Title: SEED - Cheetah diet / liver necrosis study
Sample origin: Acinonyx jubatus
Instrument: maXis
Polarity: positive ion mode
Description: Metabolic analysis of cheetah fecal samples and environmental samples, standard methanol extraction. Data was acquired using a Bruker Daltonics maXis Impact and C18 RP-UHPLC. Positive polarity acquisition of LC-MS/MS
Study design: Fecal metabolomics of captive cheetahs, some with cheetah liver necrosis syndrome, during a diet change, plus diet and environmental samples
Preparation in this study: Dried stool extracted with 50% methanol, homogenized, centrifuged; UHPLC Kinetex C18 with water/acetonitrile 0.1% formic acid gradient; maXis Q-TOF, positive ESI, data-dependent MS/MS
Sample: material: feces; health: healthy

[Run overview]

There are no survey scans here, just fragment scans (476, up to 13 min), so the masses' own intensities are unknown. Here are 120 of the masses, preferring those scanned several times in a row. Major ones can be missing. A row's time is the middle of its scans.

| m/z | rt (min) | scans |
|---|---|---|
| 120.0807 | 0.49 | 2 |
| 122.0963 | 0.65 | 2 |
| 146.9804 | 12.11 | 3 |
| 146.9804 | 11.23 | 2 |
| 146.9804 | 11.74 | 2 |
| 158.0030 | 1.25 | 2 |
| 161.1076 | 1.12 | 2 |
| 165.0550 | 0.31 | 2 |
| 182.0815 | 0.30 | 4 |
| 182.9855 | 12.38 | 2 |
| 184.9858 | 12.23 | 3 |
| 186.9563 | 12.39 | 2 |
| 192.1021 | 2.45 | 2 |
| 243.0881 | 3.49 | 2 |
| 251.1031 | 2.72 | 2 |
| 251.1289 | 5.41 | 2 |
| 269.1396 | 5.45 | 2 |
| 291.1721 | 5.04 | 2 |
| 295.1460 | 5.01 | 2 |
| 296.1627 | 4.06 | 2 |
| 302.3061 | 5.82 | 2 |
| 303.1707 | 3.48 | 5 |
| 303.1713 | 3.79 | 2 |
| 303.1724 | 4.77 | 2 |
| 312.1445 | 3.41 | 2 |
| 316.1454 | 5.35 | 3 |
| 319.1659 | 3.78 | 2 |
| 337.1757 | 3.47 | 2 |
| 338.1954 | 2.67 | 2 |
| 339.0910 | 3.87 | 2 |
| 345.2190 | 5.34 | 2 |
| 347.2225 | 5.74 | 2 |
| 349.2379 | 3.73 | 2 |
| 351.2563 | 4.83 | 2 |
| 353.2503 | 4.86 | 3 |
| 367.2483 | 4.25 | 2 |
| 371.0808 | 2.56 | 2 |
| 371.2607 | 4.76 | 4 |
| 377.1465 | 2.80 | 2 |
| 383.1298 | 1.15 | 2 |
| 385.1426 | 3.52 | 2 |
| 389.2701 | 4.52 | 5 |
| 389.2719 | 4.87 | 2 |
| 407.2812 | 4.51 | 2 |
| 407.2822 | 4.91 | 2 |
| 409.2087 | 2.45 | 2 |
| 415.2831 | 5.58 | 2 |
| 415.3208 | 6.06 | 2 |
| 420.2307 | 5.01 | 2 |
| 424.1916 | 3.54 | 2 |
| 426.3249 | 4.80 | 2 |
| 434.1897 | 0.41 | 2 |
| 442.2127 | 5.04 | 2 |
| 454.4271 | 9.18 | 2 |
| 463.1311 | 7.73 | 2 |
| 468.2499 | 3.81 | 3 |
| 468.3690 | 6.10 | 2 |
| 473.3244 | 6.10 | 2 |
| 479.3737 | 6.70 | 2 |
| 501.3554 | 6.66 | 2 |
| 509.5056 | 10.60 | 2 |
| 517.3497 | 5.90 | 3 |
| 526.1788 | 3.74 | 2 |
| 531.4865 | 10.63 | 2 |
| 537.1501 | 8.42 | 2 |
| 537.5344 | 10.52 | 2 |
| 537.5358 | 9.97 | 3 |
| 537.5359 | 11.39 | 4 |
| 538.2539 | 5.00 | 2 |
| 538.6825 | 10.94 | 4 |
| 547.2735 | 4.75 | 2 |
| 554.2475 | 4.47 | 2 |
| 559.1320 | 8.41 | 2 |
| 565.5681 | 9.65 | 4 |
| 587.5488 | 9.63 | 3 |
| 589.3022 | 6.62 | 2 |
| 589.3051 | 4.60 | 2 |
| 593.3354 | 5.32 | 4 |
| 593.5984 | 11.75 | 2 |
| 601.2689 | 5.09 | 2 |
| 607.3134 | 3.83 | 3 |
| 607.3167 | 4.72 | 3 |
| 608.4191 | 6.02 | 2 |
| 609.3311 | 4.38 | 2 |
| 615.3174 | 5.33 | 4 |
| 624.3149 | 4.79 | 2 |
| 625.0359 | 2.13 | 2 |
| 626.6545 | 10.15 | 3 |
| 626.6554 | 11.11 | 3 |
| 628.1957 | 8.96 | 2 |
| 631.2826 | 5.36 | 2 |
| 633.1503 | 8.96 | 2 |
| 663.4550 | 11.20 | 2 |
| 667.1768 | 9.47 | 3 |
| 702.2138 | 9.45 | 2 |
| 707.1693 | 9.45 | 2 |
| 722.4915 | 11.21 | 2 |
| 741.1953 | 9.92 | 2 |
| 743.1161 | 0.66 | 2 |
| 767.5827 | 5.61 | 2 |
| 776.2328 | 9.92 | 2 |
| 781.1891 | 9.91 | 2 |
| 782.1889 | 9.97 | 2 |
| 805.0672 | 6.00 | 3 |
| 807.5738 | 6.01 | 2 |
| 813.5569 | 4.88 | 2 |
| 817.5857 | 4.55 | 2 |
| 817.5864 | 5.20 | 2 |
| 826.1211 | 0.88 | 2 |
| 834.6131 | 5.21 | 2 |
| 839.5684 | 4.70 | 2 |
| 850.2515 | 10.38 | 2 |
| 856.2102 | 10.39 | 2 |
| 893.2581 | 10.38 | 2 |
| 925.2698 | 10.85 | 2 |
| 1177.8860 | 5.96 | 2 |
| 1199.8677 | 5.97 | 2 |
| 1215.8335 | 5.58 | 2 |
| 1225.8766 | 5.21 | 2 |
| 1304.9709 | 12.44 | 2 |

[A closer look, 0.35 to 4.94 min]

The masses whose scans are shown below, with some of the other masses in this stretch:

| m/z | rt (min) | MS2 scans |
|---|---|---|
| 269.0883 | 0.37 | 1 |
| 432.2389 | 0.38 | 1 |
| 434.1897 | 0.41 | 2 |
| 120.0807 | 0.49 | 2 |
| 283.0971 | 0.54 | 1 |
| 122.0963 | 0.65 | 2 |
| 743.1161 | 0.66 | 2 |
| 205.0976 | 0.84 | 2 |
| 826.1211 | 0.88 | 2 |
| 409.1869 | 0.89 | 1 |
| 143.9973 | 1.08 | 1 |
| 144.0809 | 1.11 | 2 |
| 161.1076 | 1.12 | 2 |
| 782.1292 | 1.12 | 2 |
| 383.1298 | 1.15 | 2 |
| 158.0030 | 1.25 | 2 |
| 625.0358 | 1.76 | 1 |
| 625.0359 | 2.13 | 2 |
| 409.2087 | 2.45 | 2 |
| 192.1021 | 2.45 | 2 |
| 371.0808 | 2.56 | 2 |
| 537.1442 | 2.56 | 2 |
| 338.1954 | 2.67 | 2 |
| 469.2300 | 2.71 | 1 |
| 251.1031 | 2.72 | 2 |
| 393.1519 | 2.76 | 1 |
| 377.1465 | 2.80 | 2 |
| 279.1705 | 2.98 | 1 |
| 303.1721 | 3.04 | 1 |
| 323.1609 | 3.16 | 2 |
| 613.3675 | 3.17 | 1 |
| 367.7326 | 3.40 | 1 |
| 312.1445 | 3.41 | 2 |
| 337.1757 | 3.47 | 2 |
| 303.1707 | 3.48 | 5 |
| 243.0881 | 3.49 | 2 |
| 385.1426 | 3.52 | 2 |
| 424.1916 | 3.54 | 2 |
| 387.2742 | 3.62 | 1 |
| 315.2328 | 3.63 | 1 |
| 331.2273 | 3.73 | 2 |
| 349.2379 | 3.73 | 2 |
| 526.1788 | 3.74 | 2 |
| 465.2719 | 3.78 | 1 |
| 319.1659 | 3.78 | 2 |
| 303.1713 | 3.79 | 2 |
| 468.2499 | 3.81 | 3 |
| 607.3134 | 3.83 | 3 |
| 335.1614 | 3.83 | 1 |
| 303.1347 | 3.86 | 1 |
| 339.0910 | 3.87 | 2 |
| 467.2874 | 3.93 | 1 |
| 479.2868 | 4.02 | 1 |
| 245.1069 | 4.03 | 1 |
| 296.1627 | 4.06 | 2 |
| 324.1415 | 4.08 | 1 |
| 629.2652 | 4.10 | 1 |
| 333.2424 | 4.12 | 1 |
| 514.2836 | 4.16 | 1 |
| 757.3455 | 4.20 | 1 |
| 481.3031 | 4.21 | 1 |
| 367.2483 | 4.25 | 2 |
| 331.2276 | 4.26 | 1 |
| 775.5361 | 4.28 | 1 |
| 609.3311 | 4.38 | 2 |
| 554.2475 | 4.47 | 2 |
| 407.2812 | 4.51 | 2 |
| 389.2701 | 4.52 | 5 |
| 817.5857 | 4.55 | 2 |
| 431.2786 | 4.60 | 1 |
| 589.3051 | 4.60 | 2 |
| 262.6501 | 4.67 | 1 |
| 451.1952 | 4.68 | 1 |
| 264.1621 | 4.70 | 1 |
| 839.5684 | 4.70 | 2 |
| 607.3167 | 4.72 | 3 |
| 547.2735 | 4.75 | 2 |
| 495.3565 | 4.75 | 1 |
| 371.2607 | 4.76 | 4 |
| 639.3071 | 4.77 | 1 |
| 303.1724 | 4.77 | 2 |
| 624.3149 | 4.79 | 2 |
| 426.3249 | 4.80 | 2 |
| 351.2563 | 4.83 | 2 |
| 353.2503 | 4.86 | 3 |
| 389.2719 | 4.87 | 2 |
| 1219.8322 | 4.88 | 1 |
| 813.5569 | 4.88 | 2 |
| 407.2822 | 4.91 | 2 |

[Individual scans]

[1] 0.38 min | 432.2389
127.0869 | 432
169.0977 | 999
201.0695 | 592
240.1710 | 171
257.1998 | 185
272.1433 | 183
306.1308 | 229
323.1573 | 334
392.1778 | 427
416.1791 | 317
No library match. No formula scored well.

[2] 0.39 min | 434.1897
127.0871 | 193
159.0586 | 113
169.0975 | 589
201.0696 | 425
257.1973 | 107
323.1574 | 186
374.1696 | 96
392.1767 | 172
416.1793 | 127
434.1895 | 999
Ion C17H32N5O4S2+, likely [M+H]+ of C17H31N5O4S2; structure open. (p = 0.85).
Peak formulas, by exact mass: m/z 434.1895 C17H32N5O4S2+ (precursor); m/z 416.1793 C17H30N5O3S2+ loss of H2O; m/z 392.1767 C15H30N5O3S2+ loss of C2H2O; m/z 374.1696 C15H28N5O2S2+ loss of C2H4O2; m/z 323.1574 C12H27N4O2S2+; m/z 257.1973 C12H25N4O2+; m/z 169.0975 C8H13N2O2+; m/z 159.0586 C6H11N2OS+; m/z 127.0871 C6H11N2O+

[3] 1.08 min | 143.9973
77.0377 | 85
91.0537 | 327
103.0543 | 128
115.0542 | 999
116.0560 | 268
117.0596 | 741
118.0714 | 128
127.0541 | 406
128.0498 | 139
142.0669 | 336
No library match. No formula scored well.

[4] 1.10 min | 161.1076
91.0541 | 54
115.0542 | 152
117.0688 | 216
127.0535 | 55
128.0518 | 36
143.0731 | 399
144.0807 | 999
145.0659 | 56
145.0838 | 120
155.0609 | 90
[M+H]+ of C10H12N2, probably Tryptamine, NCCc1c[nH]c2ccccc12. (p = 0.83).
Candidates for C10H12N2 [M+H]+, with the chance of each: Tryptamine, NCCc1c[nH]c2ccccc12: 83%; not listed: 17%
Peak formulas, by exact mass: m/z 144.0807 C10H10N+ loss of NH3; m/z 117.0688 C9H9+ loss of CH4N2; m/z 115.0542 C9H7+ loss of CH6N2; m/z 91.0541 C7H7+ loss of C3H6N2

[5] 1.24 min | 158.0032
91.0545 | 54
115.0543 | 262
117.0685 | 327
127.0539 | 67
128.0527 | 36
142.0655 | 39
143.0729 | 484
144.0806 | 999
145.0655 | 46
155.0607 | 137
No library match. No formula scored well.

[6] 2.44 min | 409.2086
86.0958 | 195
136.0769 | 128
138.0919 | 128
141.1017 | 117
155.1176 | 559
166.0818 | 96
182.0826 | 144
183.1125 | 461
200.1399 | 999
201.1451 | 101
Tentatively Asn-Leu-Tyr, CC(C)CC(NC(=O)C(N)CC(N)=O)C(=O)NC(Cc1ccc(O)cc1)C(=O)O or a related isomer (C19H28N4O6, [M+H]+). (p = 0.52).
Candidates for C19H28N4O6 [M+H]+, with the chance of each: Asn-Leu-Tyr, CC(C)CC(NC(=O)C(N)CC(N)=O)C(=O)NC(Cc1ccc(O)cc1)C(=O)O: 42%; Asn-Ile-Tyr, CCC(C)C(NC(=O)C(N)CC(N)=O)C(=O)NC(Cc1ccc(O)cc1)C(=O)O: 10%; not listed: 48%
Peak formulas, by exact mass: m/z 200.1399 C9H18N3O2+; m/z 183.1125 C9H15N2O2+; m/z 182.0826 C9H12NO3+; m/z 166.0818 C4H12N3O4+; m/z 155.1176 C8H15N2O+; m/z 141.1017 C7H13N2O+; m/z 138.0919 C8H12NO+; m/z 136.0769 C8H10NO+; m/z 86.0958 C5H12N+

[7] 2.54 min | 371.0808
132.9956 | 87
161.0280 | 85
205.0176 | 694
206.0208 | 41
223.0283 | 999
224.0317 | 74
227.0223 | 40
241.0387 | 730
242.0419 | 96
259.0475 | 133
Reads as metal adduct ion. A better scan would help confirm this. (p = 0.74)

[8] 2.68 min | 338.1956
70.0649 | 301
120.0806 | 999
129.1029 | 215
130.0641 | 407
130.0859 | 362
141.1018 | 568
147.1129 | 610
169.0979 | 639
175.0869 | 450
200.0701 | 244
Ion C16H29NNaO5+, likely [M+Na]+ of C16H29NO5; structure open. Another ion of the same compound would help confirm this. (p = 0.75).
Peak formulas, by exact mass: m/z 130.0859 C6H12NO2+; m/z 120.0806 C8H10N+; m/z 70.0649 C4H8N+

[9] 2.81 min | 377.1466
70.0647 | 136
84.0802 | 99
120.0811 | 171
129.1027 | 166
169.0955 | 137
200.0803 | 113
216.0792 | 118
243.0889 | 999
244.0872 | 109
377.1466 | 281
[M+H]+ of C17H20N4O6, probably Riboflavin, Cc1cc2nc3c(=O)[nH]c(=O)nc-3n(CC(O)C(O)C(O)CO)c2cc1C. (p = 0.79). Likely class: Pteridines and derivatives.
Candidates for C17H20N4O6 [M+H]+, with the chance of each: Riboflavin, Cc1cc2nc3c(=O)[nH]c(=O)nc-3n(CC(O)C(O)C(O)CO)c2cc1C: 79%; Cc1cc2nc(-c3nnco3)c(=O)n(CC(O)C(O)C(O)CO)c2cc1C: 7%; Cc1cc2nc3[nH]c(=O)n(CC(O)C(O)C(O)CO)c(=O)c3nc2cc1C: 4%; not listed: 10%
Peak formulas, by exact mass: m/z 377.1466 C17H21N4O6+ (precursor); m/z 244.0872 C16H10N3+; m/z 243.0889 C12H11N4O2+; m/z 129.1027 C6H13N2O+; m/z 120.0811 C8H10N+; m/z 84.0802 C5H10N+; m/z 70.0647 C4H8N+

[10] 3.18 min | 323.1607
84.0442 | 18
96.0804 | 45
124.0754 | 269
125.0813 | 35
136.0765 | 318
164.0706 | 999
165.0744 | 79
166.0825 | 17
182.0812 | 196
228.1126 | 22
Tentative composition C16H23N2O5+. (p = 0.51).
Peak formulas, by exact mass: m/z 182.0812 C9H12NO3+; m/z 164.0706 C9H10NO2+; m/z 136.0765 C8H10NO+; m/z 124.0754 C7H10NO+; m/z 96.0804 C6H10N+

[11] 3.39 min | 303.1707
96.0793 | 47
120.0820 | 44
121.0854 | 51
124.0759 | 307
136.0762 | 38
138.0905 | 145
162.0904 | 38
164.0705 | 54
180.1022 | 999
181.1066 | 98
Tentative composition C17H23N2O3+. (p = 0.53).
Peak formulas, by exact mass: m/z 180.1022 C10H14NO2+; m/z 164.0705 C9H10NO2+; m/z 138.0905 C8H12NO+; m/z 124.0759 C7H10NO+; m/z 121.0854 C5H13O3+; m/z 120.0820 C8H10N+

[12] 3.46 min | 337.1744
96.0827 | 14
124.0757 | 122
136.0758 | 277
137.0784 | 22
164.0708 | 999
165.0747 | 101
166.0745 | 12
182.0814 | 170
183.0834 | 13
Tentative composition C17H25N2O5+. (p = 0.54).
Peak formulas, by exact mass: m/z 182.0814 C9H12NO3+; m/z 164.0708 C9H10NO2+; m/z 136.0758 C8H10NO+; m/z 124.0757 C7H10NO+

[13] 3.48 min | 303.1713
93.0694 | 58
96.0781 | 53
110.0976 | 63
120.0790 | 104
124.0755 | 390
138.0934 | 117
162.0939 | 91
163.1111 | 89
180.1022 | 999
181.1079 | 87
Tentative composition C17H23N2O3+. (p = 0.53).
Peak formulas, by exact mass: m/z 180.1022 C10H14NO2+; m/z 163.1111 C11H15O+; m/z 124.0755 C7H10NO+; m/z 110.0976 C7H12N+; m/z 93.0694 C7H9+

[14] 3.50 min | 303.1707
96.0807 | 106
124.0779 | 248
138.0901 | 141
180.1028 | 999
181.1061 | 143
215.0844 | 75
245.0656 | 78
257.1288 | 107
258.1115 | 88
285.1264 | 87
Tentative composition C17H23N2O3+. (p = 0.53).
Peak formulas, by exact mass: m/z 258.1115 C15H16NO3+ loss of C2H7N; m/z 257.1288 C15H17N2O2+ loss of C2H6O; m/z 180.1028 C10H14NO2+; m/z 96.0807 C6H10N+

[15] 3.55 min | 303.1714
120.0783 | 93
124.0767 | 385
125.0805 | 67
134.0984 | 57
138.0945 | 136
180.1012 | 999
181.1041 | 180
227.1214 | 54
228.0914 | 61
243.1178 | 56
Tentative composition C17H23N2O3+. (p = 0.53).
Peak formulas, by exact mass: m/z 180.1012 C10H14NO2+; m/z 124.0767 C7H10NO+

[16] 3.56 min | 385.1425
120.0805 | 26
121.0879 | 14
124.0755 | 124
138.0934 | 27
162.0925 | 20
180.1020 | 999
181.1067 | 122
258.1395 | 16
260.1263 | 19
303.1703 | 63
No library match. Tentative formulas, best first: C17H25N2O6S+, score 0.15.

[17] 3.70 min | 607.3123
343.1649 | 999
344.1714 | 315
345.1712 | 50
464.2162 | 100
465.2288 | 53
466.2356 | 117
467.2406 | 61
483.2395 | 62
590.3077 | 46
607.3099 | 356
Ion C33H43N4O7+, likely [M+H]+ of C33H42N4O7; structure open. A better scan would help confirm this. (p = 0.77).
Peak formulas, by exact mass: m/z 607.3099 C33H43N4O7+ (precursor); m/z 483.2395 C28H35O7+; m/z 467.2406 C28H35O6+; m/z 465.2288 C28H33O6+; m/z 464.2162 C26H30N3O5+; m/z 344.1714 C16H26NO7+; m/z 343.1649 C19H23N2O4+

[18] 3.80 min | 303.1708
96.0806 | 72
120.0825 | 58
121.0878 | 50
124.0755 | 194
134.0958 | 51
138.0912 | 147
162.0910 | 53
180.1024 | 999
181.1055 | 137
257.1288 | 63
Tentative composition C17H23N2O3+. (p = 0.53).
Peak formulas, by exact mass: m/z 257.1288 C15H17N2O2+ loss of C2H6O; m/z 180.1024 C10H14NO2+; m/z 162.0910 C10H12NO+; m/z 138.0912 C8H12NO+; m/z 134.0958 C9H12N+; m/z 124.0755 C7H10NO+; m/z 96.0806 C6H10N+

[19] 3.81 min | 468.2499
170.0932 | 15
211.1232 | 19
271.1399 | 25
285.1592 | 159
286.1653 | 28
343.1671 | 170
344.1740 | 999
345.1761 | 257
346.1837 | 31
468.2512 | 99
Tentative composition C26H34N3O5+. Possibly formed in the source. (p = 0.70).
Peak formulas, by exact mass: m/z 468.2512 C26H34N3O5+ (precursor); m/z 285.1592 C17H21N2O2+

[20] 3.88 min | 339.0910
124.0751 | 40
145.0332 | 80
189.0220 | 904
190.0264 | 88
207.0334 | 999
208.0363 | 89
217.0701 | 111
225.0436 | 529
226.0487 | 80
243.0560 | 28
Reads as siloxane background ion. (p = 0.95)

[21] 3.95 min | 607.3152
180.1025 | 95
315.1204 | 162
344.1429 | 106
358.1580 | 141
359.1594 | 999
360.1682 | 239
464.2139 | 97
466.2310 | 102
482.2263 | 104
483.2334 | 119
Ion C33H43N4O7+, likely [M+H]+ of C33H42N4O7; structure open. (p = 0.88). Likely class: Tetrapyrroles and derivatives.
Peak formulas, by exact mass: m/z 482.2263 C26H32N3O6+; m/z 466.2310 C26H32N3O5+; m/z 358.1580 C22H20N3O2+; m/z 315.1204 C13H19N2O7+; m/z 180.1025 C10H14NO2+

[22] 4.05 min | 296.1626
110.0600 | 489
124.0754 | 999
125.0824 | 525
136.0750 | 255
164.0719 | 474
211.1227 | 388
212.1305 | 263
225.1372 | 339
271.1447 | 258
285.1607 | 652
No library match. No formula scored well.

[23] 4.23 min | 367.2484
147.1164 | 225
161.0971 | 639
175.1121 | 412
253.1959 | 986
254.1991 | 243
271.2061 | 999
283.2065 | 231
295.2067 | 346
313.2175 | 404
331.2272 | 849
Tentatively Cortolone, CC12CCC(O)CC1CCC1C2C(=O)CC2(C)C1CCC2(O)C(O)CO (C21H34O5, [M+H]+). (p = 0.55).
Candidates for C21H34O5 [M+H]+, with the chance of each: Cortolone, CC12CCC(O)CC1CCC1C2C(=O)CC2(C)C1CCC2(O)C(O)CO: 55%; not listed: 45%
Peak formulas, by exact mass: m/z 331.2272 C21H31O3+ loss of 2 H2O; m/z 313.2175 C21H29O2+ loss of 3 H2O; m/z 295.2067 C21H27O+; m/z 283.2065 C20H27O+; m/z 271.2061 C19H27O+; m/z 253.1959 C19H25+; m/z 175.1121 C12H15O+; m/z 161.0971 C11H13O+; m/z 147.1164 C11H15+

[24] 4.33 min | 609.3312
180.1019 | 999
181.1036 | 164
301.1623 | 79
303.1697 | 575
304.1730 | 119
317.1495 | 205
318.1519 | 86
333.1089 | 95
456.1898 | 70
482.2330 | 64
Ion C33H45N4O7+, likely [M+H]+ of C33H44N4O7; structure open. (p = 0.83).
Peak formulas, by exact mass: m/z 333.1089 C16H17N2O6+; m/z 317.1495 C17H21N2O4+; m/z 303.1697 C17H23N2O3+; m/z 180.1019 C10H14NO2+

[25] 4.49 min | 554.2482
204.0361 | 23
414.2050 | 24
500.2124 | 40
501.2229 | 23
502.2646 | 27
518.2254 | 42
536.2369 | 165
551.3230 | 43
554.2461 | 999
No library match. No formula scored well. Mass differences fit H2O to 536.2369, 2 H2O to 518.2254.

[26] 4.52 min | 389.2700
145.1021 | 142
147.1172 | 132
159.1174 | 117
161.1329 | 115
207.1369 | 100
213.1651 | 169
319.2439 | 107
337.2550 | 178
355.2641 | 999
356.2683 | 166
Composition C24H37O4+; not identified further.

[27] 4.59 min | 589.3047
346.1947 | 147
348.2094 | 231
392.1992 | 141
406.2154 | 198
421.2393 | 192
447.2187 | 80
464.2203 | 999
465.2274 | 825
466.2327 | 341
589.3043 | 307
Ion C33H41N4O6+, likely [M+H]+ of C33H40N4O6; structure open. (p = 0.87).
Candidates for C33H40N4O6 [M+H]+, with the chance of each: CC=C1C(=CC2=NC(=Cc3[nH]c(CC4NC(=O)C(CC)=C4C)c(C)c3CCC(=O)O)C(CCC(=O)O)=C2C)NC(=O)C1C (in silico): 13%; not listed: 87%
Peak formulas, by exact mass: m/z 589.3043 C33H41N4O6+ (precursor); m/z 465.2274 C28H33O6+; m/z 447.2187 C28H31O5+; m/z 348.2094 C22H26N3O+; m/z 346.1947 C22H24N3O+

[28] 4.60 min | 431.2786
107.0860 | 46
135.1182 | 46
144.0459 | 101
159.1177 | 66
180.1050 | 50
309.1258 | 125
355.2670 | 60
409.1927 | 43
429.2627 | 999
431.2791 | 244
Tentative composition C24H40NaO5+.

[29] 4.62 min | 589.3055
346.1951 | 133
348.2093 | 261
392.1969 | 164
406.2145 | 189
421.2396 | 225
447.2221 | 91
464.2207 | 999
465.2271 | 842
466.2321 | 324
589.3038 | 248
Ion C33H41N4O6+, likely [M+H]+ of C33H40N4O6; structure open. (p = 0.87).
Candidates for C33H40N4O6 [M+H]+, with the chance of each: CC=C1C(=CC2=NC(=Cc3[nH]c(CC4NC(=O)C(CC)=C4C)c(C)c3CCC(=O)O)C(CCC(=O)O)=C2C)NC(=O)C1C (in silico): 13%; not listed: 87%
Peak formulas, by exact mass: m/z 589.3038 C33H41N4O6+ (precursor); m/z 465.2271 C28H33O6+; m/z 447.2221 C22H31N4O6+; m/z 392.1969 C23H26N3O3+; m/z 348.2093 C22H26N3O+; m/z 346.1951 C15H28N3O6+

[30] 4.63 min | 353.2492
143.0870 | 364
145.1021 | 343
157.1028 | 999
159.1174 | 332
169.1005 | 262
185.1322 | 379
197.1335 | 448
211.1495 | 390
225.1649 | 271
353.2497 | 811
Composition C24H33O2+; not identified further. Possibly formed in the source. (p = 1.00).
Peak formulas, by exact mass: m/z 353.2497 C24H33O2+ (precursor); m/z 225.1649 C17H21+; m/z 211.1495 C16H19+; m/z 197.1335 C15H17+; m/z 185.1322 C14H17+; m/z 169.1005 C13H13+; m/z 159.1174 C12H15+; m/z 145.1021 C11H13+; m/z 143.0870 C11H11+

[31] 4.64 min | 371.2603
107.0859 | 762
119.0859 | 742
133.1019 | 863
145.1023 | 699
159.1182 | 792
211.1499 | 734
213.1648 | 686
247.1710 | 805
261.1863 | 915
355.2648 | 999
Composition C24H35O3+; not identified further. Possibly formed in the source. (p = 1.00).
Peak formulas, by exact mass: m/z 261.1863 C17H25O2+; m/z 247.1710 C16H23O2+; m/z 213.1648 C16H21+; m/z 211.1499 C16H19+; m/z 159.1182 C12H15+; m/z 145.1023 C11H13+; m/z 133.1019 C10H13+; m/z 119.0859 C9H11+; m/z 107.0859 C8H11+

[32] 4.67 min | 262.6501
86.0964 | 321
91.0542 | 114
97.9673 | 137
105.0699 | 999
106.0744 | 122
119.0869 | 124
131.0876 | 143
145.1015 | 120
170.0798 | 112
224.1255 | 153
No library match. No formula scored well.

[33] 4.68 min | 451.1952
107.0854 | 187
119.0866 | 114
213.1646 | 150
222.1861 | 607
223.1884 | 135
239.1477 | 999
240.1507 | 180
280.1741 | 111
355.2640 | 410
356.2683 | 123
Tentative composition C21H32NaO9+. The call may need more than this one scan.

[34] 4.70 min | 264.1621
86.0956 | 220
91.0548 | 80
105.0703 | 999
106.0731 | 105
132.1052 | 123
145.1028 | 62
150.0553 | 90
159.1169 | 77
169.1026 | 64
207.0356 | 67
Ion C15H22NO3+, likely [M+H]+ of C15H21NO3; structure open. A better scan would help confirm this. (p = 0.76).
Peak formulas, by exact mass: m/z 169.1026 C13H13+; m/z 159.1169 C12H15+; m/z 150.0553 C8H8NO2+; m/z 105.0703 C8H9+; m/z 91.0548 C7H7+; m/z 86.0956 C5H12N+

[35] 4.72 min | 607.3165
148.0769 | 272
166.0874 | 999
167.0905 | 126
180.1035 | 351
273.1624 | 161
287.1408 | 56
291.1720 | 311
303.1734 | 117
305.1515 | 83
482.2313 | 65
Ion C33H43N4O7+, likely [M+H]+ of C33H42N4O7; structure open. (p = 0.72).
Peak formulas, by exact mass: m/z 305.1515 C16H21N2O4+; m/z 291.1720 C16H23N2O3+; m/z 287.1408 C16H19N2O3+; m/z 180.1035 C10H14NO2+; m/z 166.0874 C9H12NO2+; m/z 148.0769 C9H10NO+

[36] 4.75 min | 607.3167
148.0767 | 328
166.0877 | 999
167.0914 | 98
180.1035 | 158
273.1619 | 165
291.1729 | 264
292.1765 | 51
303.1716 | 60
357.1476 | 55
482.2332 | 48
Ion C33H43N4O7+, likely [M+H]+ of C33H42N4O7; structure open. (p = 0.73).
Peak formulas, by exact mass: m/z 303.1716 C17H23N2O3+; m/z 273.1619 C16H21N2O2+; m/z 180.1035 C10H14NO2+; m/z 166.0877 C9H12NO2+; m/z 148.0767 C9H10NO+

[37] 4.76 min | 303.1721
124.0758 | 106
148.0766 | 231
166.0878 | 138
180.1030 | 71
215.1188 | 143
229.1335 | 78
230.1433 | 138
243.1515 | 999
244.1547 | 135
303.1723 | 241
Tentatively CCC1=C(C)C(=O)NC1=Cc1[nH]c(C)c(CCC(=O)O)c1C or a related isomer (C17H22N2O3, [M+H]+). (p = 0.51).
Candidates for C17H22N2O3 [M+H]+, with the chance of each: CCC1=C(C)C(=O)NC1=Cc1[nH]c(C)c(CCC(=O)O)c1C: 10%; CCC1=C(CC)C(=Cc2[nH]cc(CCC(=O)O)c2C)NC1=O: 4%; CCC1=C(C)C(=O)NC1=Cc1cc(C)c(CCCC(=O)O)[nH]1: 3%; not listed: 83%
Peak formulas, by exact mass: m/z 303.1723 C17H23N2O3+ (precursor); m/z 243.1515 C15H19N2O+ loss of C2H4O2; m/z 229.1335 C14H17N2O+ loss of C3H6O2; m/z 215.1188 C13H15N2O+ loss of C4H8O2; m/z 180.1030 C10H14NO2+; m/z 166.0878 C9H12NO2+; m/z 148.0766 C9H10NO+; m/z 124.0758 C7H10NO+

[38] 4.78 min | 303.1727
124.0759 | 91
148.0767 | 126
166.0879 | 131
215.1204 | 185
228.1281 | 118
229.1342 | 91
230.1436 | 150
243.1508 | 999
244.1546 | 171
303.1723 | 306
Tentatively CCC1=C(C)C(=O)NC1=Cc1[nH]c(C)c(CCC(=O)O)c1C or a related isomer (C17H22N2O3, [M+H]+). (p = 0.52).
Candidates for C17H22N2O3 [M+H]+, with the chance of each: CCC1=C(C)C(=O)NC1=Cc1[nH]c(C)c(CCC(=O)O)c1C: 20%; CCC1=C(CC)C(=Cc2[nH]cc(CCC(=O)O)c2C)NC1=O: 4%; CCC1=C(C)C(=O)NC1=Cc1cc(C)c(CCCC(=O)O)[nH]1: 3%; not listed: 73%
Peak formulas, by exact mass: m/z 303.1723 C17H23N2O3+ (precursor); m/z 243.1508 C15H19N2O+ loss of C2H4O2; m/z 229.1342 C14H17N2O+ loss of C3H6O2; m/z 148.0767 C9H10NO+; m/z 124.0759 C7H10NO+

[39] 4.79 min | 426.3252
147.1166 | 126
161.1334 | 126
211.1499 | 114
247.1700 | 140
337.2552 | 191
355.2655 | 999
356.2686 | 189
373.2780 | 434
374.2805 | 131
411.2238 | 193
Likely cholic acid, CC(CCC(=O)O)C1CCC2C3C(O)CC4CC(O)CCC4(C)C3CC(O)C12C or a close isomer (C24H40O5, [M+NH4]+). A better scan would help confirm this. (p = 0.79).
Candidates for C24H40O5 [M+NH4]+, with the chance of each: CC(CCC(=O)O)C1C(O)CC2C3C(O)CC4CCCCC4(C)C3CC(O)C21C: 4%; cholic acid, CC(CCC(=O)O)C1CCC2C3C(O)CC4CC(O)CCC4(C)C3CC(O)C12C: 4%; CC(CCC(=O)O)C1CC(O)C2C3CCC4CC(O)CCC4(C)C3C(O)CC12C: 3%; not listed: 89%
Peak formulas, by exact mass: m/z 355.2655 C24H35O2+; m/z 337.2552 C24H33O+; m/z 211.1499 C16H19+; m/z 161.1334 C12H17+; m/z 147.1166 C11H15+

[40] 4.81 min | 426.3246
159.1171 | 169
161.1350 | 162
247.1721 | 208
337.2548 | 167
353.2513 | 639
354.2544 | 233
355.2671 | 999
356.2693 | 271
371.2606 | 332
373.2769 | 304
Tentative composition C24H44NO5+. A better scan would help confirm this. Much of the strong signal is not assigned to this ion.

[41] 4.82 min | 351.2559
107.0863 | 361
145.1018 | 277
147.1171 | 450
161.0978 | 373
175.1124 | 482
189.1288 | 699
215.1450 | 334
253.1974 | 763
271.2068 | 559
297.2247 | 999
Composition C21H35O4+; not identified further. (p = 1.00). Likely class: Steroids and steroid derivatives.
Peak formulas, by exact mass: m/z 271.2068 C19H27O+; m/z 253.1974 C19H25+; m/z 189.1288 C13H17O+; m/z 175.1124 C12H15O+; m/z 147.1171 C11H15+; m/z 145.1018 C11H13+; m/z 107.0863 C8H11+

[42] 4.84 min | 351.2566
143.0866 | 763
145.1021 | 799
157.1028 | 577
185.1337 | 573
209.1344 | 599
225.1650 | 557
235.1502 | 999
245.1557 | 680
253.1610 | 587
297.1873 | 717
Composition C21H35O4+; not identified further. A better scan would help confirm this.

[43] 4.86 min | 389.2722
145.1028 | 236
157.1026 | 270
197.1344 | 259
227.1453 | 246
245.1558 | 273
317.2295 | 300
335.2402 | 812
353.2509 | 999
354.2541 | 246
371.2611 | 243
Composition C24H37O4+; not identified further. A better scan would help confirm this. (p = 0.94).
Peak formulas, by exact mass: m/z 371.2611 C24H35O3+ loss of H2O; m/z 353.2509 C24H33O2+ loss of 2 H2O; m/z 335.2402 C24H31O+ loss of 3 H2O; m/z 317.2295 C24H29+; m/z 245.1558 C16H21O2+; m/z 227.1453 C16H19O+; m/z 197.1344 C15H17+; m/z 157.1026 C12H13+

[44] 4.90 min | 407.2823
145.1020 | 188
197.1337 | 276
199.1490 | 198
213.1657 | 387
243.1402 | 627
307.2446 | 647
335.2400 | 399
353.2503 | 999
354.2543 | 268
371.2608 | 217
Putatively 3-alpha-7-beta-12-keto (C24H38O5, [M+H]+): CC(CCC(=O)O)C1CCC2C3C(O)CC4CC(O)CCC4(C)C3CC(=O)C12C.
Peak formulas, by exact mass: m/z 371.2608 C24H35O3+ loss of 2 H2O; m/z 353.2503 C24H33O2+ loss of 3 H2O; m/z 335.2400 C24H31O+; m/z 307.2446 C23H31+; m/z 213.1657 C16H21+; m/z 199.1490 C15H19+; m/z 197.1337 C15H17+; m/z 145.1020 C11H13+

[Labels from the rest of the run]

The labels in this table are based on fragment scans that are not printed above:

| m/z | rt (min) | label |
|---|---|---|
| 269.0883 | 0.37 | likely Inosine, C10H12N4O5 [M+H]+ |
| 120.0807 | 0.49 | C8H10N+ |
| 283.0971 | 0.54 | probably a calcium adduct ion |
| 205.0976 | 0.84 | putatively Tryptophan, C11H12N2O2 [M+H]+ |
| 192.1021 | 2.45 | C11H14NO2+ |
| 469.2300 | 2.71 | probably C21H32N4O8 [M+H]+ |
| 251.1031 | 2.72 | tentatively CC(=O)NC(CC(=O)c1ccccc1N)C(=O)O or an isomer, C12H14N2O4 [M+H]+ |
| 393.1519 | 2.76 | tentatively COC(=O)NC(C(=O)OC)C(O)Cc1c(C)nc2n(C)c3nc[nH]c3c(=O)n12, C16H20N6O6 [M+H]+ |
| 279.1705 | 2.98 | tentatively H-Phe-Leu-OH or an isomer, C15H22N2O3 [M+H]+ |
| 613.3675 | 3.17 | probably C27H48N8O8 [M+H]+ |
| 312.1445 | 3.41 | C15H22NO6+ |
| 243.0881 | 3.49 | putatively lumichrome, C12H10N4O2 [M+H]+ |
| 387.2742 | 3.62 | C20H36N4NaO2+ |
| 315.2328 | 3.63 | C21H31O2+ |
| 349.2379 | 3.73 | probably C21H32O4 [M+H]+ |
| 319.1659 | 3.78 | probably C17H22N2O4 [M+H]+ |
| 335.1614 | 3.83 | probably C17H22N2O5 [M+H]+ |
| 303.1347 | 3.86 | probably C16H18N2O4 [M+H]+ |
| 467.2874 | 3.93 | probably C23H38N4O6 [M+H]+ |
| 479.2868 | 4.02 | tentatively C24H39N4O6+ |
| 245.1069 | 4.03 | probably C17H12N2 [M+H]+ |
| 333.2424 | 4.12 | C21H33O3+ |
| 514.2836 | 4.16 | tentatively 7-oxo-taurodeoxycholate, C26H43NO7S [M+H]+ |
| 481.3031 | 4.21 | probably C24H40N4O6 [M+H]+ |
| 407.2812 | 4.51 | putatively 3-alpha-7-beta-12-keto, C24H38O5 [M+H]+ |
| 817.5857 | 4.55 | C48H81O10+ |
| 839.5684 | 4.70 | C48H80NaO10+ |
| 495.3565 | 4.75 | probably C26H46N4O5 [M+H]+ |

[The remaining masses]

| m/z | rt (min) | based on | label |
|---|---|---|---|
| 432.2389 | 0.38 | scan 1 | not assigned |
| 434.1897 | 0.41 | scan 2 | probably C17H31N5O4S2 [M+H]+ |
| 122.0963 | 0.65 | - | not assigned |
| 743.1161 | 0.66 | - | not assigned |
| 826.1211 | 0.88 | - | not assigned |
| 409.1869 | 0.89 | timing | probably [2M+H]+ of the molecule that gives 205.0976 (putatively Tryptophan) |
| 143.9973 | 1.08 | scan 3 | not assigned |
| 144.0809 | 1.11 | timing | probably [M+H-NH3]+ of the molecule that gives 161.1076 (likely Tryptamine) |
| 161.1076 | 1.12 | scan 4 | likely Tryptamine, C10H12N2 [M+H]+ |
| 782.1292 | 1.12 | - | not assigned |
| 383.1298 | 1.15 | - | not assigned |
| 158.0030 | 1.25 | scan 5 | not assigned |
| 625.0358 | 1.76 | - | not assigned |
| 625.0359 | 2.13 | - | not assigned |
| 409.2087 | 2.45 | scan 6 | tentatively Asn-Leu-Tyr or an isomer, C19H28N4O6 [M+H]+ |
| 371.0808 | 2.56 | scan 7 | probably a metal adduct ion |
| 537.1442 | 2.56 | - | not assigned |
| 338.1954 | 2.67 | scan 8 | probably C16H29NO5 [M+Na]+ |
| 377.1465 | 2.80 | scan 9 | likely Riboflavin, C17H20N4O6 [M+H]+ |
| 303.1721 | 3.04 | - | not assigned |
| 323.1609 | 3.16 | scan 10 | tentatively C16H23N2O5+ |
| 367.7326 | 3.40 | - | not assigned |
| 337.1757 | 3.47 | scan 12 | tentatively C17H25N2O5+ |
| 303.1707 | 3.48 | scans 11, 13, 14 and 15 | tentatively C17H23N2O3+ |
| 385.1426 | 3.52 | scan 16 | not assigned |
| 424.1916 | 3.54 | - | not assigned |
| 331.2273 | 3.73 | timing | probably [M+H-H2O]+ of the molecule that gives 349.2379 (C21H32O4) |
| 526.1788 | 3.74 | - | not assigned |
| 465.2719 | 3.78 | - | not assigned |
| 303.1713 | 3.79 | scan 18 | tentatively C17H23N2O3+ |
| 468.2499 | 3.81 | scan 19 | tentatively C26H34N3O5+ |
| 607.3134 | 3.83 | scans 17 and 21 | probably C33H42N4O7 [M+H]+ |
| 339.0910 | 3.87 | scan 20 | probably a siloxane background ion |
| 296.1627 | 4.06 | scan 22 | not assigned |
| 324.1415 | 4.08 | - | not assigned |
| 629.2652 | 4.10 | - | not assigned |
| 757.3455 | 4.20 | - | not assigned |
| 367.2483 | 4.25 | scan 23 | tentatively Cortolone, C21H34O5 [M+H]+ |
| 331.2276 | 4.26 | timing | probably [M+H-2H2O]+ of the molecule that gives 367.2483 (tentatively Cortolone) |
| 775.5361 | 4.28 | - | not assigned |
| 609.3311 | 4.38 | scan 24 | probably C33H44N4O7 [M+H]+ |
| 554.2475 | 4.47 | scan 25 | not assigned |
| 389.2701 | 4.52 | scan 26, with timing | probably [M+H-H2O]+ of the molecule that gives 407.2812 (putatively 3-alpha-7-beta-12-keto) |
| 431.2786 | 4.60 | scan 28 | tentatively C24H40NaO5+ |
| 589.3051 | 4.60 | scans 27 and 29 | probably C33H40N4O6 [M+H]+ |
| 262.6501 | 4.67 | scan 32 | not assigned |
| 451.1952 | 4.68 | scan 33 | tentatively C21H32NaO9+ |
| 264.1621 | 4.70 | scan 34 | probably C15H21NO3 [M+H]+ |
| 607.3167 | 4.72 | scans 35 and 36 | probably C33H42N4O7 [M+H]+ |
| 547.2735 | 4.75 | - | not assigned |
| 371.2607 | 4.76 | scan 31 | C24H35O3+ |
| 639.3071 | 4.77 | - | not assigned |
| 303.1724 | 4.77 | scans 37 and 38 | tentatively CCC1=C(C)C(=O)NC1=Cc1[nH]c(C)c(CCC(=O)O)c1C or an isomer, C17H22N2O3 [M+H]+ |
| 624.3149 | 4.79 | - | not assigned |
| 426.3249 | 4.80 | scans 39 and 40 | likely cholic acid or an isomer, C24H40O5 [M+NH4]+ |
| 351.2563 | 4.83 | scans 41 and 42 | C21H35O4+ |
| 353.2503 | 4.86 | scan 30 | C24H33O2+ |
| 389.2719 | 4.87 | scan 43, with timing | probably [M+H-H2O]+ of the molecule that gives 407.2822 (putatively 3-alpha-7-beta-12-keto) |
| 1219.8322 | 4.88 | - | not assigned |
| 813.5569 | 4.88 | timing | probably [2M+H]+ of the molecule that gives 407.2822 (putatively 3-alpha-7-beta-12-keto) |
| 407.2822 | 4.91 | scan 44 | putatively 3-alpha-7-beta-12-keto, C24H38O5 [M+H]+ |

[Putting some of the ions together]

- At 0.84 min, 2 masses probably come from one molecule, putatively Tryptophan (C11H12N2O2): 205.0976 [M+H]+ and 409.1869 [2M+H]+.
- At 1.12 min, 2 masses probably come from one molecule, likely Tryptamine (C10H12N2): 161.1076 [M+H]+ and 144.0809 [M+H-NH3]+.
- At 3.73 min, 2 masses probably come from one molecule, C21H32O4: 349.2379 [M+H]+ and 331.2273 [M+H-H2O]+.
- At 4.25 min, 2 masses probably come from one molecule, tentatively Cortolone (C21H34O5): 367.2483 [M+H]+ and 331.2276 [M+H-2H2O]+.
- At 4.51 min, 2 masses probably come from one molecule, putatively 3-alpha-7-beta-12-keto (C24H38O5): 407.2812 [M+H]+ and 389.2701 [M+H-H2O]+.
- At 4.91 min, 3 masses probably come from one molecule, putatively 3-alpha-7-beta-12-keto (C24H38O5): 407.2822 [M+H]+, 389.2719 [M+H-H2O]+ and 813.5569 [2M+H]+.